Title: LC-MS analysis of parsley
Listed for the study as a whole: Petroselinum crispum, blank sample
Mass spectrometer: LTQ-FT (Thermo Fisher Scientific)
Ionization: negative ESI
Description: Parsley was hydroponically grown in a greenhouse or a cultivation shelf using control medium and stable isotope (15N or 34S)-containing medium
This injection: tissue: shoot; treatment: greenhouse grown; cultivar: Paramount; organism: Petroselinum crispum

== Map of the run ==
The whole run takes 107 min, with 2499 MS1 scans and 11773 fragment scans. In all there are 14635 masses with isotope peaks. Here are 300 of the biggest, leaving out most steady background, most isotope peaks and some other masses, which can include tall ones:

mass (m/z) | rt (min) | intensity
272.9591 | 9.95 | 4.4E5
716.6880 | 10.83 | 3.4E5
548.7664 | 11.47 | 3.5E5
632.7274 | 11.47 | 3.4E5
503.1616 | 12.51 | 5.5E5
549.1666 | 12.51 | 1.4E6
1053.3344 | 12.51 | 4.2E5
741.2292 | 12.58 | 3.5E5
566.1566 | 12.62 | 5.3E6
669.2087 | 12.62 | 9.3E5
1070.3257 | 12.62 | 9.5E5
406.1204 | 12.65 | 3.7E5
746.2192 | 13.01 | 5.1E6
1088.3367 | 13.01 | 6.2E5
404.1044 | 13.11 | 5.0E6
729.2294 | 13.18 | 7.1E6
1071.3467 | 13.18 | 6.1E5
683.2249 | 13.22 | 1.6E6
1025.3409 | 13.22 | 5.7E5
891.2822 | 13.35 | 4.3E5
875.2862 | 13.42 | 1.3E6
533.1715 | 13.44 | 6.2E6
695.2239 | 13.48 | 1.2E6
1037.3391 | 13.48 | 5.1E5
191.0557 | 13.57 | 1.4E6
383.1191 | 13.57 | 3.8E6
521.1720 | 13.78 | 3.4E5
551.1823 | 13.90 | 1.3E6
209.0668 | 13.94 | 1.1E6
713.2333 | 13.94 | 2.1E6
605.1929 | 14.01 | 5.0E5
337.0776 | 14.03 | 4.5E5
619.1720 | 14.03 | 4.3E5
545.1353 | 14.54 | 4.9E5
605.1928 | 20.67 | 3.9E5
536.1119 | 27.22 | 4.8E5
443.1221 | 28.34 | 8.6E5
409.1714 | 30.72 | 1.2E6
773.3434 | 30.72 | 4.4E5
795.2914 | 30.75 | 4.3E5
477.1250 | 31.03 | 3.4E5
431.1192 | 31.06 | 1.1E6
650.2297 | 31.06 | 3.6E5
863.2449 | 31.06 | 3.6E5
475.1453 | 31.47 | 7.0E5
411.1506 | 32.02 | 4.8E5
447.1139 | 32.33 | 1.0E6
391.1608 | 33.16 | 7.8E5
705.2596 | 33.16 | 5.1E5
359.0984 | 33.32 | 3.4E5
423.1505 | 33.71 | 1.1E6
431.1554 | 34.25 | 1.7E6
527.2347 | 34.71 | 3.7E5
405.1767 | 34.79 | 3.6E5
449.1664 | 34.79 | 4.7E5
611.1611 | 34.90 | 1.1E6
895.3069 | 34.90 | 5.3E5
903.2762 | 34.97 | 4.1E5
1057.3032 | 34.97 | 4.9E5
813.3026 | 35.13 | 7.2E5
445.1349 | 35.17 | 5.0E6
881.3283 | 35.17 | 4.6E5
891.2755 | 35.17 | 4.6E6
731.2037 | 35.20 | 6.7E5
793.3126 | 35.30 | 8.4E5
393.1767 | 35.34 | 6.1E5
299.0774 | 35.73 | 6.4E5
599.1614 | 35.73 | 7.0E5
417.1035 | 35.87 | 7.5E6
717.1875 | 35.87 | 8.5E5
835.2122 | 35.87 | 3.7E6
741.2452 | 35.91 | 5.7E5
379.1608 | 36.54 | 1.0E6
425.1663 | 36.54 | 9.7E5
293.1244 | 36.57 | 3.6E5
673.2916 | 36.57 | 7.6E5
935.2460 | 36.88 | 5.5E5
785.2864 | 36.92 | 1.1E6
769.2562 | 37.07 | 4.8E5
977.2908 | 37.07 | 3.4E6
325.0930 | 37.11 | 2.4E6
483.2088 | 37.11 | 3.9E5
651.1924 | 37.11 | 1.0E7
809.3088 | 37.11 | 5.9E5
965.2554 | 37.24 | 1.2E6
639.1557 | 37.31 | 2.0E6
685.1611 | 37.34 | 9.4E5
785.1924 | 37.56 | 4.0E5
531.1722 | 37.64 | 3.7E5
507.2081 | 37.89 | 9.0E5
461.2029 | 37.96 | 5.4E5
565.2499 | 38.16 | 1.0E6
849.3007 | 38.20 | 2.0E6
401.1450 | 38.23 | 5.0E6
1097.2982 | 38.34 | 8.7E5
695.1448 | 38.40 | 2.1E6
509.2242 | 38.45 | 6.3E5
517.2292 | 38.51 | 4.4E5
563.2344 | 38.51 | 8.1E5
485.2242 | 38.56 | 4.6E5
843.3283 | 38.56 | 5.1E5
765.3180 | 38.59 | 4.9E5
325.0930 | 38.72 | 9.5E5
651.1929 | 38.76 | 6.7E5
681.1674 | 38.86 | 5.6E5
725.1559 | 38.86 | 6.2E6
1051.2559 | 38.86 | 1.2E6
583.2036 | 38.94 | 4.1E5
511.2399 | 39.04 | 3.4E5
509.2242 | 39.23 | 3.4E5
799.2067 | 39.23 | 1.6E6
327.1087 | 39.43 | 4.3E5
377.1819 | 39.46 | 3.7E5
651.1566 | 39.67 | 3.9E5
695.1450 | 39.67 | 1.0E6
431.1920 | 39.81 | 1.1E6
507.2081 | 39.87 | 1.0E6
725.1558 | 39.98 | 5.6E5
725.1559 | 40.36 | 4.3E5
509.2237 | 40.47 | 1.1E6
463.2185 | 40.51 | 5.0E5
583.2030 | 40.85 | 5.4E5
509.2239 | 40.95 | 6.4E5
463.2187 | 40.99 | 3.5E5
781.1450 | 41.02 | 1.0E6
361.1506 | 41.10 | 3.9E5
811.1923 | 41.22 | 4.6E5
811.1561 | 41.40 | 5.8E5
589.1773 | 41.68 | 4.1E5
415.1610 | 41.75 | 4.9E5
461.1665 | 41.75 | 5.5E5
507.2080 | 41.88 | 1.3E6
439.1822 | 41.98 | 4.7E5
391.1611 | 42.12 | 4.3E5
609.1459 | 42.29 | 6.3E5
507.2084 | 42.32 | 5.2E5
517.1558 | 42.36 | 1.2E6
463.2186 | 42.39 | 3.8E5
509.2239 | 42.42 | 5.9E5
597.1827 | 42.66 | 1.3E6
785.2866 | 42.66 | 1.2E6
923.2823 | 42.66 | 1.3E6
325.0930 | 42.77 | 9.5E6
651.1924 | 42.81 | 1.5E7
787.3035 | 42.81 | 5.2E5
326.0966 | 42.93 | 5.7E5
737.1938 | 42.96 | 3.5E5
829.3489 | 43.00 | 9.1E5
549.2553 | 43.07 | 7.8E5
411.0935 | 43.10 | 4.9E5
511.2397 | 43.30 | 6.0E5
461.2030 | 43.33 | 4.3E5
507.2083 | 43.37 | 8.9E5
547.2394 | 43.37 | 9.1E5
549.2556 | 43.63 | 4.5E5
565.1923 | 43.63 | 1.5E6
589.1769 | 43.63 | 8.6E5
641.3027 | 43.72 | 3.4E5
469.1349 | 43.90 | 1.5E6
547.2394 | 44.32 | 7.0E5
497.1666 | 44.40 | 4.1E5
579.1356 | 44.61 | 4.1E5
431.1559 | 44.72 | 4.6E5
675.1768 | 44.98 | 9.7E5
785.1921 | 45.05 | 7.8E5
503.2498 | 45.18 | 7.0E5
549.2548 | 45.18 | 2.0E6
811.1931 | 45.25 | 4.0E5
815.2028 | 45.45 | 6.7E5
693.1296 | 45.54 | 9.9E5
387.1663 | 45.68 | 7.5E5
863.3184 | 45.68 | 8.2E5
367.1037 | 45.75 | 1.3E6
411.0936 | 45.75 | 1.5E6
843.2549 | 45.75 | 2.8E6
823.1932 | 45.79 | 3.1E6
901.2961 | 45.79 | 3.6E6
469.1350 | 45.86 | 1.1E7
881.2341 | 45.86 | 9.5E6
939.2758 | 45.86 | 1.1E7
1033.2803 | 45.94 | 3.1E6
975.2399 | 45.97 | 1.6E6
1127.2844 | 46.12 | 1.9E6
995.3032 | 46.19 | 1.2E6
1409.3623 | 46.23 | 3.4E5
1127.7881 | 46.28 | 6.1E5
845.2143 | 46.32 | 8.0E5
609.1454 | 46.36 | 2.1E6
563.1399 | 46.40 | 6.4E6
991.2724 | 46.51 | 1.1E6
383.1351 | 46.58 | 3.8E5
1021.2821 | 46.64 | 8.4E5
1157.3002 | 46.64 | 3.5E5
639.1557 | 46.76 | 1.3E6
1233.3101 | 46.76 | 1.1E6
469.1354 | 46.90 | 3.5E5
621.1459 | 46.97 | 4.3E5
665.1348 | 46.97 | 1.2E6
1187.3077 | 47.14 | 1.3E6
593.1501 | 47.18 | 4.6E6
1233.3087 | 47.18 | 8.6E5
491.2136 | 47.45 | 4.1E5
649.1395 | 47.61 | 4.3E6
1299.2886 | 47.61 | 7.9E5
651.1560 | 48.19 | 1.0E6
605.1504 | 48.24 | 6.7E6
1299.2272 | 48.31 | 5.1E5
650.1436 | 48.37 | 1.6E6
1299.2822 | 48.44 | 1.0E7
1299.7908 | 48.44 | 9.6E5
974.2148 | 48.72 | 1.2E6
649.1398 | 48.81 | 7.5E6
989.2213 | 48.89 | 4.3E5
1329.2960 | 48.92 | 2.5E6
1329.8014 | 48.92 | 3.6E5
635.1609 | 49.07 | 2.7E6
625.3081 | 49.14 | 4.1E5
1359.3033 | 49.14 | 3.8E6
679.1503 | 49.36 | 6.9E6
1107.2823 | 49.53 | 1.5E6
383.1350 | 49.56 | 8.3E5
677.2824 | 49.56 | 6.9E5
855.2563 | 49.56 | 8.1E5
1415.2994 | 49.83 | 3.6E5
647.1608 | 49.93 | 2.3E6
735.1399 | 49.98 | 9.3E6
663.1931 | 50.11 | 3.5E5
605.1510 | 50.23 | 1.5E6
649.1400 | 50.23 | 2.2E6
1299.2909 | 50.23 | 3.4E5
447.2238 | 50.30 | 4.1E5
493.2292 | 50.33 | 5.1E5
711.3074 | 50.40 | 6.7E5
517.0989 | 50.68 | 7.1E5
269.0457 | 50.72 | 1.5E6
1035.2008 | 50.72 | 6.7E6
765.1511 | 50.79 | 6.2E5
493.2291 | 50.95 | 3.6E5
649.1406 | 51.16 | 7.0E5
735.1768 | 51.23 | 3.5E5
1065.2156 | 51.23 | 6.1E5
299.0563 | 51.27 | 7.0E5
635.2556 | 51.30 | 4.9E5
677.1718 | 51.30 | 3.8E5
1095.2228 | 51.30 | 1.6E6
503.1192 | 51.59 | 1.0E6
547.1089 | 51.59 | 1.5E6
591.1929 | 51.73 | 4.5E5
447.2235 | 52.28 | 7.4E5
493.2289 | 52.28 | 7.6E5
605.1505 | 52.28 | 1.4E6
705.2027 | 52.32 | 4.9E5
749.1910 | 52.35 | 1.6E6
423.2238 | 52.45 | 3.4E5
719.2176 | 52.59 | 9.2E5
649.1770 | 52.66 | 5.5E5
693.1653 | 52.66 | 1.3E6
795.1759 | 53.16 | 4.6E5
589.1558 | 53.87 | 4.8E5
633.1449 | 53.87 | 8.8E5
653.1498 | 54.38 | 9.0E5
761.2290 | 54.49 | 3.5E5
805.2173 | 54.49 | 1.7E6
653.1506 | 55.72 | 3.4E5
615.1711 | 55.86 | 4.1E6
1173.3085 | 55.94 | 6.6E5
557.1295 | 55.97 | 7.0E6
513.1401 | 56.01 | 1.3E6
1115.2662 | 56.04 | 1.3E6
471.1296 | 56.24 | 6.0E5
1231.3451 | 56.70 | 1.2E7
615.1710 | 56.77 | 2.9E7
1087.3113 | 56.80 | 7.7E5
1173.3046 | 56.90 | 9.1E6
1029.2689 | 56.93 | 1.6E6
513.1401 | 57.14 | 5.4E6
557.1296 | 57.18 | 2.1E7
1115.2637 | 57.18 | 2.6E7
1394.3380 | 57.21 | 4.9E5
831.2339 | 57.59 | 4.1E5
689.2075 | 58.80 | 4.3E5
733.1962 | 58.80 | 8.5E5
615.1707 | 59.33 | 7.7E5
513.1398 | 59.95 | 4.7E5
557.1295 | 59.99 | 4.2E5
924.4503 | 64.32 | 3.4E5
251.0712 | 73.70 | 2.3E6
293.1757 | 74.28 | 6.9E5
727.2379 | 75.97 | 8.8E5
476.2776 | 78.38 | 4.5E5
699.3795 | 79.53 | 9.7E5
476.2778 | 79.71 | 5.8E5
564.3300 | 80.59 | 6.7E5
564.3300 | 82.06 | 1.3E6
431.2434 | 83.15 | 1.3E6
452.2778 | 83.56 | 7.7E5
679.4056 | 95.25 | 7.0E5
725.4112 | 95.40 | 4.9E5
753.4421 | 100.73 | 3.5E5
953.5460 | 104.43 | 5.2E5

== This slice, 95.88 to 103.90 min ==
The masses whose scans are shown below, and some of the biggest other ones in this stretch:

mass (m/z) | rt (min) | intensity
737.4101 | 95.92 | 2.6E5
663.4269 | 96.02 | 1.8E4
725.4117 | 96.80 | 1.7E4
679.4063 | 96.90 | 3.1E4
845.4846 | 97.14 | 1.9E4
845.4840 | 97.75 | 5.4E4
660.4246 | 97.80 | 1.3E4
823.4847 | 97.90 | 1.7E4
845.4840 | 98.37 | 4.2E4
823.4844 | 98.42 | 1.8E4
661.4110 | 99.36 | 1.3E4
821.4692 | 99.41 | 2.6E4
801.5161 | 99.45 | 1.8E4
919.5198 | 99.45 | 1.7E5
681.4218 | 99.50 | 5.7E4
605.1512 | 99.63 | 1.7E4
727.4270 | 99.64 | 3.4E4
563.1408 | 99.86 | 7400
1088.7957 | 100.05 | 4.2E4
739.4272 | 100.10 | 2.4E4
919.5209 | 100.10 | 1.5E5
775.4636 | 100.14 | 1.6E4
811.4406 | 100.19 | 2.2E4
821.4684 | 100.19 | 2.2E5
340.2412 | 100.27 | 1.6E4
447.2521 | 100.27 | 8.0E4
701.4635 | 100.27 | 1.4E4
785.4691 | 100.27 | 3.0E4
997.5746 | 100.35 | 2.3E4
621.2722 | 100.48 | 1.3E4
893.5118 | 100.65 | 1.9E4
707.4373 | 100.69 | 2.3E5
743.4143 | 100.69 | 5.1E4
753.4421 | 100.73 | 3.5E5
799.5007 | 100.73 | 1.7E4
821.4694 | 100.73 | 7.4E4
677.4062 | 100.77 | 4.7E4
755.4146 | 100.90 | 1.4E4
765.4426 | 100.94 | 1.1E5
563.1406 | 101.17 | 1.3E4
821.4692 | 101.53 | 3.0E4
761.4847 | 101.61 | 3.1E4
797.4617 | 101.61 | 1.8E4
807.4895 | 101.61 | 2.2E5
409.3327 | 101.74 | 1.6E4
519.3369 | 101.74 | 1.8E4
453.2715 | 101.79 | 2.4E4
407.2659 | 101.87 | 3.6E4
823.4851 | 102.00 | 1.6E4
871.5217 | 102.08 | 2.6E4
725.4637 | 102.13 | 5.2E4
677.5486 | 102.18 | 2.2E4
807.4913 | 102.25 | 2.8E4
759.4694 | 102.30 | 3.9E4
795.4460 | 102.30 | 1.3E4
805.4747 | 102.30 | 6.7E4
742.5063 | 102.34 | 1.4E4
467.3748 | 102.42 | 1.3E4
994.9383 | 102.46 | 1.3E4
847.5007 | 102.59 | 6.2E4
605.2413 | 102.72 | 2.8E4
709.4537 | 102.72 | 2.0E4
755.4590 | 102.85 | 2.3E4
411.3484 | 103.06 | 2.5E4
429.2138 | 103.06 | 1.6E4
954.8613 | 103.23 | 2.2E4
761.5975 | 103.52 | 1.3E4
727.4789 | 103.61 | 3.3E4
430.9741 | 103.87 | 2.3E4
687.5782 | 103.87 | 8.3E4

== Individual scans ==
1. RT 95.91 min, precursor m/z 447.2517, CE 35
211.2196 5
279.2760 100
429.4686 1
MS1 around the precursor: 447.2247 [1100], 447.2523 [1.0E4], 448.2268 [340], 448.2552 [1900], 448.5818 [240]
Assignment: Best ion formula, uncertain: C22H40O7P-. This scan alone may not settle the call. Much of the strong signal is not assigned to this ion.

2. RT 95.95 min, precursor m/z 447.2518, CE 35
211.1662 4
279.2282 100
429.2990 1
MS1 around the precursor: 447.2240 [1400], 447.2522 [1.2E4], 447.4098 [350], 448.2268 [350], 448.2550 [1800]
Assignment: Best ion formula, uncertain: C22H40O7P-. This scan alone may not settle the call.

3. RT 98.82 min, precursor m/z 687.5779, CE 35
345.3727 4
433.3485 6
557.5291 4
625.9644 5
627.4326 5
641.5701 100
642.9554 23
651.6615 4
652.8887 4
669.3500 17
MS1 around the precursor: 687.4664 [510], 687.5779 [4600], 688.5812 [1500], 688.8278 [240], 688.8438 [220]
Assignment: Best ion formula, uncertain: C40H79O8-.

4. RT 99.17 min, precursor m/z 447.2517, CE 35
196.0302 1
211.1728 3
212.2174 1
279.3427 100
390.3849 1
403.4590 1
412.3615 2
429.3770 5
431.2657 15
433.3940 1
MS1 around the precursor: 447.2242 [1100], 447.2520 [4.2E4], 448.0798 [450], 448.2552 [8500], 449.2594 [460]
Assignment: The ion is C22H40O7P-. This scan alone may not settle the call. Much of the strong signal is not assigned to this ion.

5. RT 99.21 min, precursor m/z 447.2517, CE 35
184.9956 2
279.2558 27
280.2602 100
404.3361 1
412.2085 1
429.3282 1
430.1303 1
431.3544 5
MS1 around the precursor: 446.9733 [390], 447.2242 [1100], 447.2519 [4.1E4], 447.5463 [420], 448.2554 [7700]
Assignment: The ion is C22H40O7P-. This scan alone may not settle the call.

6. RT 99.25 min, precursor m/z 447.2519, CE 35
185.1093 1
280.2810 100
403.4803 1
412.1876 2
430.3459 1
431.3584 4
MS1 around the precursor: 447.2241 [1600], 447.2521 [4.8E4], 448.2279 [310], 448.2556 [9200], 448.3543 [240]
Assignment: The ion is C22H40O7P-. This scan alone may not settle the call. Much of the strong signal is not assigned to this ion.

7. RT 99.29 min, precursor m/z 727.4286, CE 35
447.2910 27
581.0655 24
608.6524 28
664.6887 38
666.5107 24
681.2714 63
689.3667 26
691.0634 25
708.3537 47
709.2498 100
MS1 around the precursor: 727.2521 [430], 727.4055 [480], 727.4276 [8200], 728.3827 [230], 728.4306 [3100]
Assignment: Best ion formula, uncertain: C38H63O13-. This ion alone may not settle the call. Much of the strong signal is not assigned to this ion.

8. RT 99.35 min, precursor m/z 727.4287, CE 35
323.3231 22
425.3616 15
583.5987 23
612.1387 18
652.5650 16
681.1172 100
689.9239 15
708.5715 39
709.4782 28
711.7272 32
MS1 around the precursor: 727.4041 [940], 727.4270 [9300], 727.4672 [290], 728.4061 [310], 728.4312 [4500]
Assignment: Best ion formula, uncertain: C38H63O13-. This ion alone may not settle the call. Much of the strong signal is not assigned to this ion.

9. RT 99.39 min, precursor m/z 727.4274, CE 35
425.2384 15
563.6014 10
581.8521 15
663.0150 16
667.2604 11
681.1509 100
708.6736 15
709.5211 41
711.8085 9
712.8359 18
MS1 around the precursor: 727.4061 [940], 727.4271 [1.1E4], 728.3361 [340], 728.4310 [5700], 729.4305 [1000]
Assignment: Best ion formula, uncertain: C38H63O13-. Much of the strong signal is not assigned to this ion.

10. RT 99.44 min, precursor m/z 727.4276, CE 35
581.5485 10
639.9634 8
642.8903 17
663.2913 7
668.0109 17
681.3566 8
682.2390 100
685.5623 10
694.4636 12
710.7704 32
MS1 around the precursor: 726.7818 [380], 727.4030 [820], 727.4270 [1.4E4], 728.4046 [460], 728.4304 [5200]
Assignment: Best ion formula, uncertain: C38H63O13-. This ion alone may not settle the call. Much of the strong signal is not assigned to this ion.

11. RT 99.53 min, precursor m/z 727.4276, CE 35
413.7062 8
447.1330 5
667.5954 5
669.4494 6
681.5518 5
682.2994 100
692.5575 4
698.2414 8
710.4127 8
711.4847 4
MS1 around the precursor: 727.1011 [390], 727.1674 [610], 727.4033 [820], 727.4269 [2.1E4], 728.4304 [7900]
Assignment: Best ion formula, uncertain: C38H63O13-. This ion alone may not settle the call. Much of the strong signal is not assigned to this ion.

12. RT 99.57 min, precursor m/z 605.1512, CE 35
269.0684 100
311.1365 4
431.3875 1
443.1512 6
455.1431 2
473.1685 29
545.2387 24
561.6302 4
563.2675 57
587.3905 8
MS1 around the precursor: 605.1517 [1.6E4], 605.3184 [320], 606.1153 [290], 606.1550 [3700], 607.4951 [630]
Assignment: Best ion formula, uncertain: C28H29O15-. This scan alone may not settle the call. Much of the strong signal is not assigned to this ion.

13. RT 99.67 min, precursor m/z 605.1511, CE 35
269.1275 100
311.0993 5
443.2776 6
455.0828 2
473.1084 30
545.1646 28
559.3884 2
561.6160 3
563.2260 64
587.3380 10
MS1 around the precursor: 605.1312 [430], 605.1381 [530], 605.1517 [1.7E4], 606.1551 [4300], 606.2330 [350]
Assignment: Best ion formula, uncertain: C28H29O15-. This scan alone may not settle the call. Much of the strong signal is not assigned to this ion.

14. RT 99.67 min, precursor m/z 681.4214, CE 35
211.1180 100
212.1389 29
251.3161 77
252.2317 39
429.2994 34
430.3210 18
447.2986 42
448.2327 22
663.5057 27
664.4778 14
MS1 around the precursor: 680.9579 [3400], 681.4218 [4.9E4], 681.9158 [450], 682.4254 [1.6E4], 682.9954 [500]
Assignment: Best ion formula, uncertain: C37H61O11-. This scan alone may not settle the call.

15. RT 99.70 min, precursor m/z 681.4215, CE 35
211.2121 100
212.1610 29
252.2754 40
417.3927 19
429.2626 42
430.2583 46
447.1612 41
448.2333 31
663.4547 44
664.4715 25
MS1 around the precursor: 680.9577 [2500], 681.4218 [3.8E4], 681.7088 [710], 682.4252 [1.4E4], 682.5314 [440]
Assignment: Best ion formula, uncertain: C37H61O11-. Much of the strong signal is not assigned to this ion.

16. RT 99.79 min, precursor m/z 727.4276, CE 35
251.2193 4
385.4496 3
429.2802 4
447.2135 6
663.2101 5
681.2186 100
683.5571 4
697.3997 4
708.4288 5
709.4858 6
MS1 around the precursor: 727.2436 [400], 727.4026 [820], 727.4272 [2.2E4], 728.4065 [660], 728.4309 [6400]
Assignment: Best ion formula, uncertain: C38H63O13-. This ion alone may not settle the call. Much of the strong signal is not assigned to this ion.

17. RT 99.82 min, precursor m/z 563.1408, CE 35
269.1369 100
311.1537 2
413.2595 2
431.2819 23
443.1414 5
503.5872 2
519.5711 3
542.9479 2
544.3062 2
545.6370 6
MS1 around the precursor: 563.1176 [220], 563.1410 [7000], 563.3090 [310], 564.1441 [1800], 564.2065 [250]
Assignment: Best ion formula, uncertain: C26H27O14-. This scan alone may not settle the call.

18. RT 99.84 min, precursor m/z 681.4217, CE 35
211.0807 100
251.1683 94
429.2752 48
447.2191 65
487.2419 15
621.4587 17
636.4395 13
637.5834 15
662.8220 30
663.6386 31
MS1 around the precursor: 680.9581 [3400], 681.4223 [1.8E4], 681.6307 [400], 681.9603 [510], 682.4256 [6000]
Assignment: Best ion formula, uncertain: C37H61O11-. This scan alone may not settle the call. Much of the strong signal is not assigned to this ion.

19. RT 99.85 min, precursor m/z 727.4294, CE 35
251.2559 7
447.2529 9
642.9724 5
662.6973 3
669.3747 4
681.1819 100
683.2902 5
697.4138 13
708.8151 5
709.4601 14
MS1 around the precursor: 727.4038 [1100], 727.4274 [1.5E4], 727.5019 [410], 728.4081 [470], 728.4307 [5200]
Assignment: Best ion formula, uncertain: C38H63O13-. This ion alone may not settle the call. Much of the strong signal is not assigned to this ion.

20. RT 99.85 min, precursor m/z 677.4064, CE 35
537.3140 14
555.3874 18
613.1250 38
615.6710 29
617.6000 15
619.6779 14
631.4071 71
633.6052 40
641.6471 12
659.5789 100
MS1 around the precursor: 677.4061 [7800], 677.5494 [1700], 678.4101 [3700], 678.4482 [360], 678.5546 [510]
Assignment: Best ion formula, uncertain: C41H57O8-. Much of the strong signal is not assigned to this ion.

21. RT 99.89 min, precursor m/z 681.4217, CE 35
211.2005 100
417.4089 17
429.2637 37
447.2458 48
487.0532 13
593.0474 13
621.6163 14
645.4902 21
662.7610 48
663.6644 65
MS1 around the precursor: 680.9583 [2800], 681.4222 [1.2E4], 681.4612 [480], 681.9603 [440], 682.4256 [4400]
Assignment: Best ion formula, uncertain: C37H61O11-. This scan alone may not settle the call. Much of the strong signal is not assigned to this ion.

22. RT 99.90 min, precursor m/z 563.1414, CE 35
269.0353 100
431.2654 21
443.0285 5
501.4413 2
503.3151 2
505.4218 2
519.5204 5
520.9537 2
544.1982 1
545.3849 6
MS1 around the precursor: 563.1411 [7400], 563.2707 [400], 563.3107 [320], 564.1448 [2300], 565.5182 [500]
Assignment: Best ion formula, uncertain: C26H27O14-. This scan alone may not settle the call. Much of the strong signal is not assigned to this ion.

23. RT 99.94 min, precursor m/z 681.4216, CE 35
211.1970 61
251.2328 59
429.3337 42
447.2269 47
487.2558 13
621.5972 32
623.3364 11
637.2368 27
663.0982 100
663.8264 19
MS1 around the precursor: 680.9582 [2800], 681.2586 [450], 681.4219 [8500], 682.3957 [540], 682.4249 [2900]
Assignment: Best ion formula, uncertain: C37H61O11-. Much of the strong signal is not assigned to this ion.

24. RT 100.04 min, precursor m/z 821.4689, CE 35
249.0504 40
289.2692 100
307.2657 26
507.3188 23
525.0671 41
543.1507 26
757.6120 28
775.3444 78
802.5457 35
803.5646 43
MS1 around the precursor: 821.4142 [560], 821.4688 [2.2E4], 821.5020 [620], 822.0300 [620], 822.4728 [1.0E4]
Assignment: Peaks explained: 507.3188 C25H47O10-, 307.2657 C20H35O2-. Best ion formula, uncertain: C44H69O14-. Much of the strong signal is not assigned to this ion.

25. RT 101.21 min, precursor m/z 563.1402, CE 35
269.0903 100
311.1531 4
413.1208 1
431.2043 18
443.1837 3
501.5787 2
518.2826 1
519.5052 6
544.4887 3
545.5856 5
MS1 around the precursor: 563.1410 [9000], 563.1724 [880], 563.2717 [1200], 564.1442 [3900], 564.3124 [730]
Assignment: Best ion formula, uncertain: C26H27O14-. This scan alone may not settle the call.

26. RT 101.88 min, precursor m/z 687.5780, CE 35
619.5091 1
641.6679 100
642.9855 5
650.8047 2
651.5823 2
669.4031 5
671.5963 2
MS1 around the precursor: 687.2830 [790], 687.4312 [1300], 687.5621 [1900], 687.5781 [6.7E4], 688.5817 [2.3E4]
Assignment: Reads as inorganic or metal-containing ion.

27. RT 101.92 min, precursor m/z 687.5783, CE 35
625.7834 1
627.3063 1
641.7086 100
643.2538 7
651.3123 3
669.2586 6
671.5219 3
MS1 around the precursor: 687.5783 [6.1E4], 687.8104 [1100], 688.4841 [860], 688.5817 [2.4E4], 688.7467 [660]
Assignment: Reads as inorganic or metal-containing ion. This scan alone may not settle the call.

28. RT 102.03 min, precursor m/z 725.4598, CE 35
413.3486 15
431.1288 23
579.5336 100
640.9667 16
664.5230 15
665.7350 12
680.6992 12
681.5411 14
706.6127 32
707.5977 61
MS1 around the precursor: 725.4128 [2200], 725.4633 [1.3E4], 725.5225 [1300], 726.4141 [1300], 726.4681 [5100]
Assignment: Best ion formula, uncertain: C36H70O12P-. Much of the strong signal is not assigned to this ion.

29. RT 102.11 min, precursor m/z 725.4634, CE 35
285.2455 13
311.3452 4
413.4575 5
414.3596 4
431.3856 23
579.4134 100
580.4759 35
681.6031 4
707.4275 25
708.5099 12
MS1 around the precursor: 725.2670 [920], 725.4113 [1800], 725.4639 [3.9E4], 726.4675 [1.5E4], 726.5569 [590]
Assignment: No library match. Ranked ion formulas (unconfirmed): C35H71N2O9P2- 0.14.

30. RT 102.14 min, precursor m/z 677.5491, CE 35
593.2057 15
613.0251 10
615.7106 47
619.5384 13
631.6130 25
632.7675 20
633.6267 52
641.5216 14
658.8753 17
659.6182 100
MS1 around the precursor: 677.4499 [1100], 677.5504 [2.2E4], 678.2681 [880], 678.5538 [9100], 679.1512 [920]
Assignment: Reads as inorganic or metal-containing ion.

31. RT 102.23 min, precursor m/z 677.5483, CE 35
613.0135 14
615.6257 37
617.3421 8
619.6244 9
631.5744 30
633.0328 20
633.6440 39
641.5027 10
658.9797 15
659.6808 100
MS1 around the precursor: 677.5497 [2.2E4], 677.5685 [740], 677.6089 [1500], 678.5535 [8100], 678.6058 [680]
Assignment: Reads as inorganic or metal-containing ion.

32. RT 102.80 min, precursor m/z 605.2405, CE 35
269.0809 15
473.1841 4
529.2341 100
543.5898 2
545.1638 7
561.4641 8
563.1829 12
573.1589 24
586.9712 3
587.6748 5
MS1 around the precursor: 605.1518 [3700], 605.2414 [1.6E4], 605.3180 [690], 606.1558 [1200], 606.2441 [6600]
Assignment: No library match. Ranked ion formulas (unconfirmed): C35H33N4O6- 0.21.

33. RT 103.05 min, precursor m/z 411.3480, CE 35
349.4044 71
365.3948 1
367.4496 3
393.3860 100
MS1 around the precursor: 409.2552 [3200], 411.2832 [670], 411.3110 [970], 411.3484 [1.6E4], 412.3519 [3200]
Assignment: Best ion formula, uncertain: C25H47O4-. Much of the strong signal is not assigned to this ion.

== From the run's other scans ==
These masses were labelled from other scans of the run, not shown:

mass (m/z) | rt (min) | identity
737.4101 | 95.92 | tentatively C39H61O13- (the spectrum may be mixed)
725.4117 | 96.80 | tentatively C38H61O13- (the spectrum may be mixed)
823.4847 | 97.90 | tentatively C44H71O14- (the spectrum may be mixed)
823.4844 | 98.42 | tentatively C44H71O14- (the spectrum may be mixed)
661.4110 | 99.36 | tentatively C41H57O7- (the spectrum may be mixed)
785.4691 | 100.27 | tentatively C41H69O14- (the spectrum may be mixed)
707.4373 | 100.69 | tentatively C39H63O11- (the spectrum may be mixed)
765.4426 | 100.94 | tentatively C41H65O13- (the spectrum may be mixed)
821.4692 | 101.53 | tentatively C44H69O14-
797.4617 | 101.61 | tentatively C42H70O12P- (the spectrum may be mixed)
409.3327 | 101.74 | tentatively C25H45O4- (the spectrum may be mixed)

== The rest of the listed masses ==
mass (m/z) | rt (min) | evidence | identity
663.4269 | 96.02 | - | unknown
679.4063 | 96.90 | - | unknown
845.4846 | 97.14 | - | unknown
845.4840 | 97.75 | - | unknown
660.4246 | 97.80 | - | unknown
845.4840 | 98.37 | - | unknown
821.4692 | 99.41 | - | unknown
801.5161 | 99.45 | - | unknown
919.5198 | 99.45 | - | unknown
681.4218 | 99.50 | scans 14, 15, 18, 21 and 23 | tentatively C37H61O11-
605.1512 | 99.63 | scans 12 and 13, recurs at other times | tentatively C28H29O15- (the spectrum may be mixed) (perhaps background, or a peak's tail)
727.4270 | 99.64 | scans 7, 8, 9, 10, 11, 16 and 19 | tentatively C38H63O13- (the spectrum may be mixed)
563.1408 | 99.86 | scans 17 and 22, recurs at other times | tentatively C26H27O14- (perhaps background, or a peak's tail)
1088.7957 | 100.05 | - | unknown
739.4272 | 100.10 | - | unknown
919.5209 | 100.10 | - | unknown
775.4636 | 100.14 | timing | probably [M-H]- of the molecule that gives 821.4684 (tentatively C43H68O12)
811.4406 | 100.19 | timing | probably [M+Cl]- of the molecule that gives 821.4684 (tentatively C43H68O12)
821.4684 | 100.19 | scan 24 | tentatively C44H69O14- (the spectrum may be mixed), which with 775.4636 and 811.4406 fits [M+HCOO]- of C43H68O12
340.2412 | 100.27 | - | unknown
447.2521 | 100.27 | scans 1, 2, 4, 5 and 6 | tentatively C22H40O7P- (the spectrum may be mixed)
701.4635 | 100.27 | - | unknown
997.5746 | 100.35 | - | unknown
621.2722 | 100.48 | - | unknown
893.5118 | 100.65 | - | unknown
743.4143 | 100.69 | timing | probably [M+Cl]- of the molecule that gives 707.4373 (tentatively C39H64O11)
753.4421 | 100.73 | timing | probably [M+HCOO]- of the molecule that gives 707.4373 (tentatively C39H64O11)
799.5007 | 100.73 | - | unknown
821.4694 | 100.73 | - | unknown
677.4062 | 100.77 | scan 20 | tentatively C41H57O8- (the spectrum may be mixed)
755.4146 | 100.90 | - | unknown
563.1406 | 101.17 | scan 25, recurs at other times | tentatively C26H27O14- (perhaps background, or a peak's tail)
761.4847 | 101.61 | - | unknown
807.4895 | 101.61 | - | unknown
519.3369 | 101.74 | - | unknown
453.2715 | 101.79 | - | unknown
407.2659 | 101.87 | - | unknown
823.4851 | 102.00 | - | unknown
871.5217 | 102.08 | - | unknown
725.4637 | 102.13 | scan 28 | tentatively C36H70O12P- (the spectrum may be mixed)
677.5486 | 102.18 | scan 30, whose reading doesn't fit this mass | unknown
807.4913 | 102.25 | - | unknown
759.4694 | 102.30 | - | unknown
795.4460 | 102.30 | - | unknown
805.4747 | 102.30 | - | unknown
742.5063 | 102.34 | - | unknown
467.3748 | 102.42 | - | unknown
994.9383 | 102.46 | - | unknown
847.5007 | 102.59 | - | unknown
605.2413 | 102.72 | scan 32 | unknown
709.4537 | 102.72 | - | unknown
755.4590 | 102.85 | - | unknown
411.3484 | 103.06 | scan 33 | tentatively C25H47O4- (the spectrum may be mixed)
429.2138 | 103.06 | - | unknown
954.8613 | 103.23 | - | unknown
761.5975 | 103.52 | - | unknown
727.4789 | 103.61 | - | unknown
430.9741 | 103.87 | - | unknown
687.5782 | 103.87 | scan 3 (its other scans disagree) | tentatively C40H79O8-

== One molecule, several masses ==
- At 100.19 min, 3 masses probably come from one molecule, C43H68O12: 821.4684 [M+HCOO]-, 775.4636 [M-H]- and 811.4406 [M+Cl]-.
- At 100.69 min, 3 masses probably come from one molecule, C39H64O11: 707.4373 [M-H]-, 753.4421 [M+HCOO]- and 743.4143 [M+Cl]-.